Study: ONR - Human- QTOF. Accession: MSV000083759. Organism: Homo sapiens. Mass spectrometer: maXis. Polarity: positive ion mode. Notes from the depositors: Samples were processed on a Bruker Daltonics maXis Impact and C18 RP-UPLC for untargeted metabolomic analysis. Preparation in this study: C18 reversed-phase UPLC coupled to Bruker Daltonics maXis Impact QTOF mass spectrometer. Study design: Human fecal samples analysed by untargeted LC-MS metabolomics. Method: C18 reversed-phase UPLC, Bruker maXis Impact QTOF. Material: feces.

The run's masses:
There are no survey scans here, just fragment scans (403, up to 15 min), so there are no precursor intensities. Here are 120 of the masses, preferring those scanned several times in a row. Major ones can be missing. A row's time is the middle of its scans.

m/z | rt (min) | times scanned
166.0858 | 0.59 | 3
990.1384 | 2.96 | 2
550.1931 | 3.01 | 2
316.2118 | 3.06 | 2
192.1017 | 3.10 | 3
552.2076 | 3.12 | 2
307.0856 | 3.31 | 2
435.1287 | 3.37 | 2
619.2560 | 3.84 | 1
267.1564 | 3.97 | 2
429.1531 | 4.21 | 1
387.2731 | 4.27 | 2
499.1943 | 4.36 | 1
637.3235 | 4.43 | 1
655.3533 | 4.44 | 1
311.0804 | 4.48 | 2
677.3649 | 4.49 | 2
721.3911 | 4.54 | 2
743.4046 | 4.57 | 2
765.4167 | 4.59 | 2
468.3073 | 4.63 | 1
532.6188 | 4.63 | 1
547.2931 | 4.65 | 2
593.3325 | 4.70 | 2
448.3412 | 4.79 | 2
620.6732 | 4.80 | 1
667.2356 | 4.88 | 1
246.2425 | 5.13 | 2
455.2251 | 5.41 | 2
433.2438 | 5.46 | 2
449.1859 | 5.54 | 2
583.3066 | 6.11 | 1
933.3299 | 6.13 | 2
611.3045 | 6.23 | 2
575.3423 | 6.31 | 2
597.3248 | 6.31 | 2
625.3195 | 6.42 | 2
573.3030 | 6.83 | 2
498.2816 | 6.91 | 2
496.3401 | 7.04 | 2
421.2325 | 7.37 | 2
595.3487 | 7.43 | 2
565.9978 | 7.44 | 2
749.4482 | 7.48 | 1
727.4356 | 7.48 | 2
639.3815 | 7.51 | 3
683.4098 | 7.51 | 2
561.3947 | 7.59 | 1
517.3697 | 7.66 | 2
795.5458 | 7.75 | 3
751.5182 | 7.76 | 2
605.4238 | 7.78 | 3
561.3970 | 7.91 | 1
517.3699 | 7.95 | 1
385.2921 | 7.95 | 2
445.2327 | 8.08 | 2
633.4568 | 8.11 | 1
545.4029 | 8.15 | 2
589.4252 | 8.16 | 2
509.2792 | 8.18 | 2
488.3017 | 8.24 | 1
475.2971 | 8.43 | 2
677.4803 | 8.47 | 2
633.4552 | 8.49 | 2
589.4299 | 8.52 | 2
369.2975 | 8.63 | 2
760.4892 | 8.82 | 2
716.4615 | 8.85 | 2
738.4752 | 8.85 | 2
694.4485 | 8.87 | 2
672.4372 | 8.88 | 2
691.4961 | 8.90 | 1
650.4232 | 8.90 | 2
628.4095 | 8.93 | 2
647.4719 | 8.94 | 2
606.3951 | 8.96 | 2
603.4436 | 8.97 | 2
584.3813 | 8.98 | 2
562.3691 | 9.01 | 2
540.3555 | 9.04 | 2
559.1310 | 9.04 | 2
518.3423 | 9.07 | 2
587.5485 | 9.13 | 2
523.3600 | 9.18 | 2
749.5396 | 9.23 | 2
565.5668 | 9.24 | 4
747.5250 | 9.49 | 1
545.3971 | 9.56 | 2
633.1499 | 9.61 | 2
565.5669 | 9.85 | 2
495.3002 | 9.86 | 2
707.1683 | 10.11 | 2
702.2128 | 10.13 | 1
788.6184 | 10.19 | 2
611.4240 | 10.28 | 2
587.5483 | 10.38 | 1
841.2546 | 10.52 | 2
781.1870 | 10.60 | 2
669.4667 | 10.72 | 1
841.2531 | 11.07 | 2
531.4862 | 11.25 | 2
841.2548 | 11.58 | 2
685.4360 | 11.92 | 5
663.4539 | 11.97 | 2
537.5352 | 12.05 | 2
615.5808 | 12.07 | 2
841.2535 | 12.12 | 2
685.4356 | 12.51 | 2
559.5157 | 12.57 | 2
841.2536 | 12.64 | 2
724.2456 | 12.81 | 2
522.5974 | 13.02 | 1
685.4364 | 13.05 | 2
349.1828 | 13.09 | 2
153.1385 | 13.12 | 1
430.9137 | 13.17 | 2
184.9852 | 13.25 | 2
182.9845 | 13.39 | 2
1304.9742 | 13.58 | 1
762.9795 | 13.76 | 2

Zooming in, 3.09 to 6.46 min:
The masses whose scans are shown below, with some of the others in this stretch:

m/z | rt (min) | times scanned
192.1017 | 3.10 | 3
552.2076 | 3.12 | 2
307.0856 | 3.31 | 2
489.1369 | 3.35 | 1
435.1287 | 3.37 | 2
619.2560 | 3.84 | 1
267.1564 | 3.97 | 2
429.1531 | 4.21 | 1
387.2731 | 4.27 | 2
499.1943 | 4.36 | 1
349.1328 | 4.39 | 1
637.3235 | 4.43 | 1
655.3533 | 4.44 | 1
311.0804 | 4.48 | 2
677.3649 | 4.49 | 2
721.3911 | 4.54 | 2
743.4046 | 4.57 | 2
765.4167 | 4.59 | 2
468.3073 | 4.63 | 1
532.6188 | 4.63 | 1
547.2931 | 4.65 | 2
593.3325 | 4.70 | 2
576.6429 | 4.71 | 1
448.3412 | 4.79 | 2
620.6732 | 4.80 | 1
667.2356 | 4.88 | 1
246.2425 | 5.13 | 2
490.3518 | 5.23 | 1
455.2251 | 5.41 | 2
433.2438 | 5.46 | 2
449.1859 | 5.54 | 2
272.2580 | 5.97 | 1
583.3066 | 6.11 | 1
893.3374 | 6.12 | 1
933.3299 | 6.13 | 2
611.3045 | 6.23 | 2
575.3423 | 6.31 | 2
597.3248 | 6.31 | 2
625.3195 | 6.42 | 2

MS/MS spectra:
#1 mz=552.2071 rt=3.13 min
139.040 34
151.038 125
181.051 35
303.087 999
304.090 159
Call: Assigned ions: 303.087 C16H15O6+, 151.038 C8H7O3+. Ion formula probably C26H34NO12+. (p = 0.83)

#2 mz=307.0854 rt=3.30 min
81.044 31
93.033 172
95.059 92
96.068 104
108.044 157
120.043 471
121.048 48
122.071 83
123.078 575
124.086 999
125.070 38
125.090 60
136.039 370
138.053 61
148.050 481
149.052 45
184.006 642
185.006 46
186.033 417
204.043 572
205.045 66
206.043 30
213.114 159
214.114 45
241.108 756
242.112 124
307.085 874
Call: Fragments: 241.108 C13H13N4O+, 124.086 C6H10N3+. [M+H]+ of C13H14N4O3S, probably Cc1cc(C)nc(NS(=O)(=O)c2ccc(NC=O)cc2)n1. (p = 0.72). Class: Benzene and substituted derivatives.
Structure candidates for C13H14N4O3S [M+H]+, most likely first: Cc1cc(C)nc(NS(=O)(=O)c2ccc(NC=O)cc2)n1 0.72 | none of these 0.28

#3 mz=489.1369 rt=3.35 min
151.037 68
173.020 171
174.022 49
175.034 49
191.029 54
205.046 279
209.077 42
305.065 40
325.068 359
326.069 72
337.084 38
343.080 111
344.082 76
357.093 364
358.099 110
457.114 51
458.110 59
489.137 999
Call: Fragment formulas: 357.093 C17H18NaO7+, 325.068 C16H14NaO6+. Ion C22H26NaO11+, likely [M+Na]+ of C22H26O11; structure open. (p = 0.98)

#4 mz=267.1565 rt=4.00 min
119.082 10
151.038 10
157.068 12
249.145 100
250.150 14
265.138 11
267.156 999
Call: Fragments: 249.145 C13H22NaO3+, 151.038 C6H8NaO3+. Tentatively Brassylic acid, O=C(O)CCCCCCCCCCCC(=O)O or a related isomer (C13H24O4, [M+Na]+). (p = 0.53).
Structure candidates for C13H24O4 [M+Na]+, most likely first: Brassylic acid, O=C(O)CCCCCCCCCCCC(=O)O 0.40 | 7-Megastigmene-3,5,6,9-tetraol, CC(O)C=CC1(O)C(C)(C)CC(O)CC1(C)O 0.03 | none of these 0.57

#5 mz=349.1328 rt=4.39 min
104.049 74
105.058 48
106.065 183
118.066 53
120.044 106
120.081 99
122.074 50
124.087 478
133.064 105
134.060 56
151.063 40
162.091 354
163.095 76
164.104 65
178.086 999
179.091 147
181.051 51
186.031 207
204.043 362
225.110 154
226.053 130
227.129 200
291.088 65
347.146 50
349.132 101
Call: Fragment formulas: 178.086 C10H12NO2+, 124.087 C6H10N3+. Ion C16H21N4O3S+, likely [M+H]+ of C16H20N4O3S; structure open. (p = 0.99). Class: Benzene and substituted derivatives.
Structure candidates for C16H20N4O3S [M+H]+, most likely first: CC(=O)CCNc1ccc(S(=O)(=O)Nc2nc(C)cc(C)n2)cc1 (in silico) 0.10 | none of these 0.90

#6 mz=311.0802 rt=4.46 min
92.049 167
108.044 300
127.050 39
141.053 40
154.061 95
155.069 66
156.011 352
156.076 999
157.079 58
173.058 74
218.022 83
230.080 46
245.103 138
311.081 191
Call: Fragment formulas: 156.076 C6H10N3O2+, 156.011 C6H6NO2S+, 108.044 C6H6NO+. [M+H]+ of C12H14N4O4S, probably Sulfadimethoxine, COc1cc(NS(=O)(=O)c2ccc(N)cc2)nc(OC)n1. (p = 0.79).
Structure candidates for C12H14N4O4S [M+H]+, most likely first: Sulfadimethoxine, COc1cc(NS(=O)(=O)c2ccc(N)cc2)nc(OC)n1 0.79 | sulphamoprine, COc1cc(OC)nc(NS(=O)(=O)c2ccc(N)cc2)n1 0.09 | Sulfadoxine, COc1ncnc(NS(=O)(=O)c2ccc(N)cc2)c1OC 0.05 | none of these 0.07

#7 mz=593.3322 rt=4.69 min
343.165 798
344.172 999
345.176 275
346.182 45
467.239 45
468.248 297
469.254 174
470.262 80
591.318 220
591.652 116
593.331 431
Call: Fragments: 470.262 C26H36N3O5+, 468.248 C26H34N3O5+, 343.165 C19H23N2O4+. Ion C33H45N4O6+, likely [M+H]+ of C33H44N4O6; structure open. (p = 0.87).
Structure candidates for C33H44N4O6 [M+H]+, most likely first: CCC1=C(C)C(=O)NC1CC1=NC(=Cc2[nH]c(CC3NC(=O)C(CC)C3C)c(C)c2CCC(=O)O)C(CCC(=O)O)=C1C (in silico) 0.12 | CCC=C(C)C(Cc1[nH]c(C=C2N=C(CC3NC(=O)C(C)=C3CC)C(C)=C2CCC(=O)O)c(CCC(=O)O)c1C)NC=O 0.04 | none of these 0.84

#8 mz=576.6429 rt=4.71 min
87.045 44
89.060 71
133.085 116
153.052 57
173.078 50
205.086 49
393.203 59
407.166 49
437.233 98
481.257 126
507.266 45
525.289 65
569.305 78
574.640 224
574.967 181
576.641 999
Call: Small ions: 89.060 C4H9O2+, 87.045 C4H7O2+. Commonly read as 89.060 (polyethylene glycol unit), though other structures fit.

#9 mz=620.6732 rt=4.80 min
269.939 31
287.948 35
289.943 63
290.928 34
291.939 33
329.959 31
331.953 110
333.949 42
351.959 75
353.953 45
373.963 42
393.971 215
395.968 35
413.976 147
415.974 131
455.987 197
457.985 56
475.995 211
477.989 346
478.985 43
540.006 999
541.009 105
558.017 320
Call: Likely inorganic or metal-containing ion. (p = 0.80)

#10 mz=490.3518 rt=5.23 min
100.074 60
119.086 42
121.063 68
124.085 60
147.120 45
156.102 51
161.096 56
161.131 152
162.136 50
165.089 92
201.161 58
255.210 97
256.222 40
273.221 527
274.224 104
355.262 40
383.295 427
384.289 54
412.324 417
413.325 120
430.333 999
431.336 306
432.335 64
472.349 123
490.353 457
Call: Fragment formulas: 430.333 C27H44NO3+, 383.295 C26H39O2+, 273.221 C19H29O+. Ion C29H48NO5+, likely [M+H]+ of C29H47NO5; structure open. (p = 0.93). Class: Steroids and steroid derivatives.
Structure candidates for C29H47NO5 [M+H]+, most likely first: CC(=O)OC1CC(CO)CNC12OC1CC3C4CCC5CC(O)CCC5(C)C4CCC3(C)C1C2C (in silico) 0.15 | CC(=O)OC1CCC2(C)C(CCC3C2CCC2(C)C3CC3OC4(NCC(CO)CC4O)C(C)C32)C1 (in silico) 0.03 | none of these 0.82

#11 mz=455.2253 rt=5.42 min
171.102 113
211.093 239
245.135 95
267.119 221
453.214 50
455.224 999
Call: Assigned product ions: 267.119 C12H20NaO5+, 211.093 C9H16NaO4+, 171.102 C9H15O3+. Ion formula probably C21H36NaO9+. (p = 0.82) Class: Glycerolipids.

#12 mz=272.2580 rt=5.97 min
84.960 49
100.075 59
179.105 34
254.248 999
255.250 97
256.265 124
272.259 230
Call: Peaks explained: 254.248 C16H32NO+, 100.075 C5H10NO+. Ion C16H34NO2+, likely [M+H]+ of C16H33NO2; structure open. (p = 0.79).
Structure candidates for C16H33NO2 [M+H]+, most likely first: CCCCCCCCCCCCN1CCOC(O)C1 (in silico) 0.11 | none of these 0.89

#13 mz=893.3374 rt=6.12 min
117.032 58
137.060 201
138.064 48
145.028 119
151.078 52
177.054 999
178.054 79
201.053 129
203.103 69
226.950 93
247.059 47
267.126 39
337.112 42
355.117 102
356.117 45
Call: Assigned product ions: 201.053 C12H9O3+, 177.054 C10H9O3+, 145.028 C9H5O2+, 137.060 C8H9O2+. The ion is C50H53O15+. (p = 0.94)

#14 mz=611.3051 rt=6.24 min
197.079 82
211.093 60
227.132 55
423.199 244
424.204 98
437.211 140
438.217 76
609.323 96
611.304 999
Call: Assigned product ions: 437.211 C21H34NaO8+, 211.093 C9H16NaO4+, 197.079 C8H14NaO4+. Ion formula probably C29H48NaO12+.

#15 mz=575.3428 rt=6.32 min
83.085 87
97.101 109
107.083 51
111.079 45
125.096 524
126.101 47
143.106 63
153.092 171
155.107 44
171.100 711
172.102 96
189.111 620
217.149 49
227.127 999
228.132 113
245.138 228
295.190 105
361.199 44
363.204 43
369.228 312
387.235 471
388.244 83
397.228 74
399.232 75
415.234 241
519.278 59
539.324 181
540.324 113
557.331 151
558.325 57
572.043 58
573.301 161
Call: Fragment formulas: 227.127 C12H19O4+, 189.111 C9H17O4+, 171.100 C9H15O3+. Ion formula probably C29H51O11+.

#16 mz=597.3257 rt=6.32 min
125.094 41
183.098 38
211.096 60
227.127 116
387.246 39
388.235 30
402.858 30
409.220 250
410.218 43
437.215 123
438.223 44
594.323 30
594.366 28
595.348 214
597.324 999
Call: Ion formula probably C29H50NaO11+.

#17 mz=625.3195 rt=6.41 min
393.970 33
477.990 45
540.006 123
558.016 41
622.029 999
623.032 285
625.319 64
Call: Ion formula probably C30H50NaO12+. This scan alone may not settle the call. Much of the strong signal is not assigned to this ion.

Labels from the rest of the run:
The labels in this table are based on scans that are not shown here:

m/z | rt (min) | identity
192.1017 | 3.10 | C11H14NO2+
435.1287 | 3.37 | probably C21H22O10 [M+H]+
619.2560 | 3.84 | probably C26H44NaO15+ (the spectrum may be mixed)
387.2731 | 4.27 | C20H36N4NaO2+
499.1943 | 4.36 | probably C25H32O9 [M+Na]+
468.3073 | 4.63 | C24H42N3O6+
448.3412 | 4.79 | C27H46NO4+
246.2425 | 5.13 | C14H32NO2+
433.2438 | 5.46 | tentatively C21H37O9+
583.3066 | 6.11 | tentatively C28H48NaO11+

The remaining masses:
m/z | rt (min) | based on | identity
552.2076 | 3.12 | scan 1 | tentatively C26H34NO12+
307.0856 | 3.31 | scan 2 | likely Cc1cc(C)nc(NS(=O)(=O)c2ccc(NC=O)cc2)n1, C13H14N4O3S [M+H]+
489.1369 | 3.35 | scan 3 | probably C22H26O11 [M+Na]+
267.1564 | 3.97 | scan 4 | tentatively Brassylic acid or an isomer, C13H24O4 [M+Na]+, usually a lab contaminant
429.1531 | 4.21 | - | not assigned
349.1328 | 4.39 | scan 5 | probably C16H20N4O3S [M+H]+
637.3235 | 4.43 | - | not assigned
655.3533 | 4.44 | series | likely an ethoxylated polymer, one of a series with steps of C2H4O
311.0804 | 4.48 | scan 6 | likely Sulfadimethoxine, C12H14N4O4S [M+H]+, often an added standard
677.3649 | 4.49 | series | likely an ethoxylated polymer, one of a series with steps of C2H4O
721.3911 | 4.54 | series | likely an ethoxylated polymer, one of a series with steps of C2H4O
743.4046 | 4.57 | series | likely an ethoxylated polymer, one of a series with steps of C2H4O
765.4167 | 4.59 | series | likely an ethoxylated polymer, one of a series with steps of C2H4O
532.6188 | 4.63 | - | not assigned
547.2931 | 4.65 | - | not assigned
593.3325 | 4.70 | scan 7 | probably C33H44N4O6 [M+H]+
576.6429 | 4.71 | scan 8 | not assigned
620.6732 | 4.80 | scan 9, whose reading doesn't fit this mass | not assigned
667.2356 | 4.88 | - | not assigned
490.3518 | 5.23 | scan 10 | probably C29H47NO5 [M+H]+
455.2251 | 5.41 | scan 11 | tentatively C21H36NaO9+
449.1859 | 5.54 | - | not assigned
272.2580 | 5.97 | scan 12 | probably C16H33NO2 [M+H]+
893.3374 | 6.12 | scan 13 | C50H53O15+
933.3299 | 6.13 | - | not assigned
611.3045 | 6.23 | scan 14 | tentatively C29H48NaO12+
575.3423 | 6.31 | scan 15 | tentatively C29H51O11+
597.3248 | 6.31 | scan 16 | tentatively C29H50NaO11+
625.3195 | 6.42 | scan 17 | tentatively C30H50NaO12+ (the spectrum may be mixed)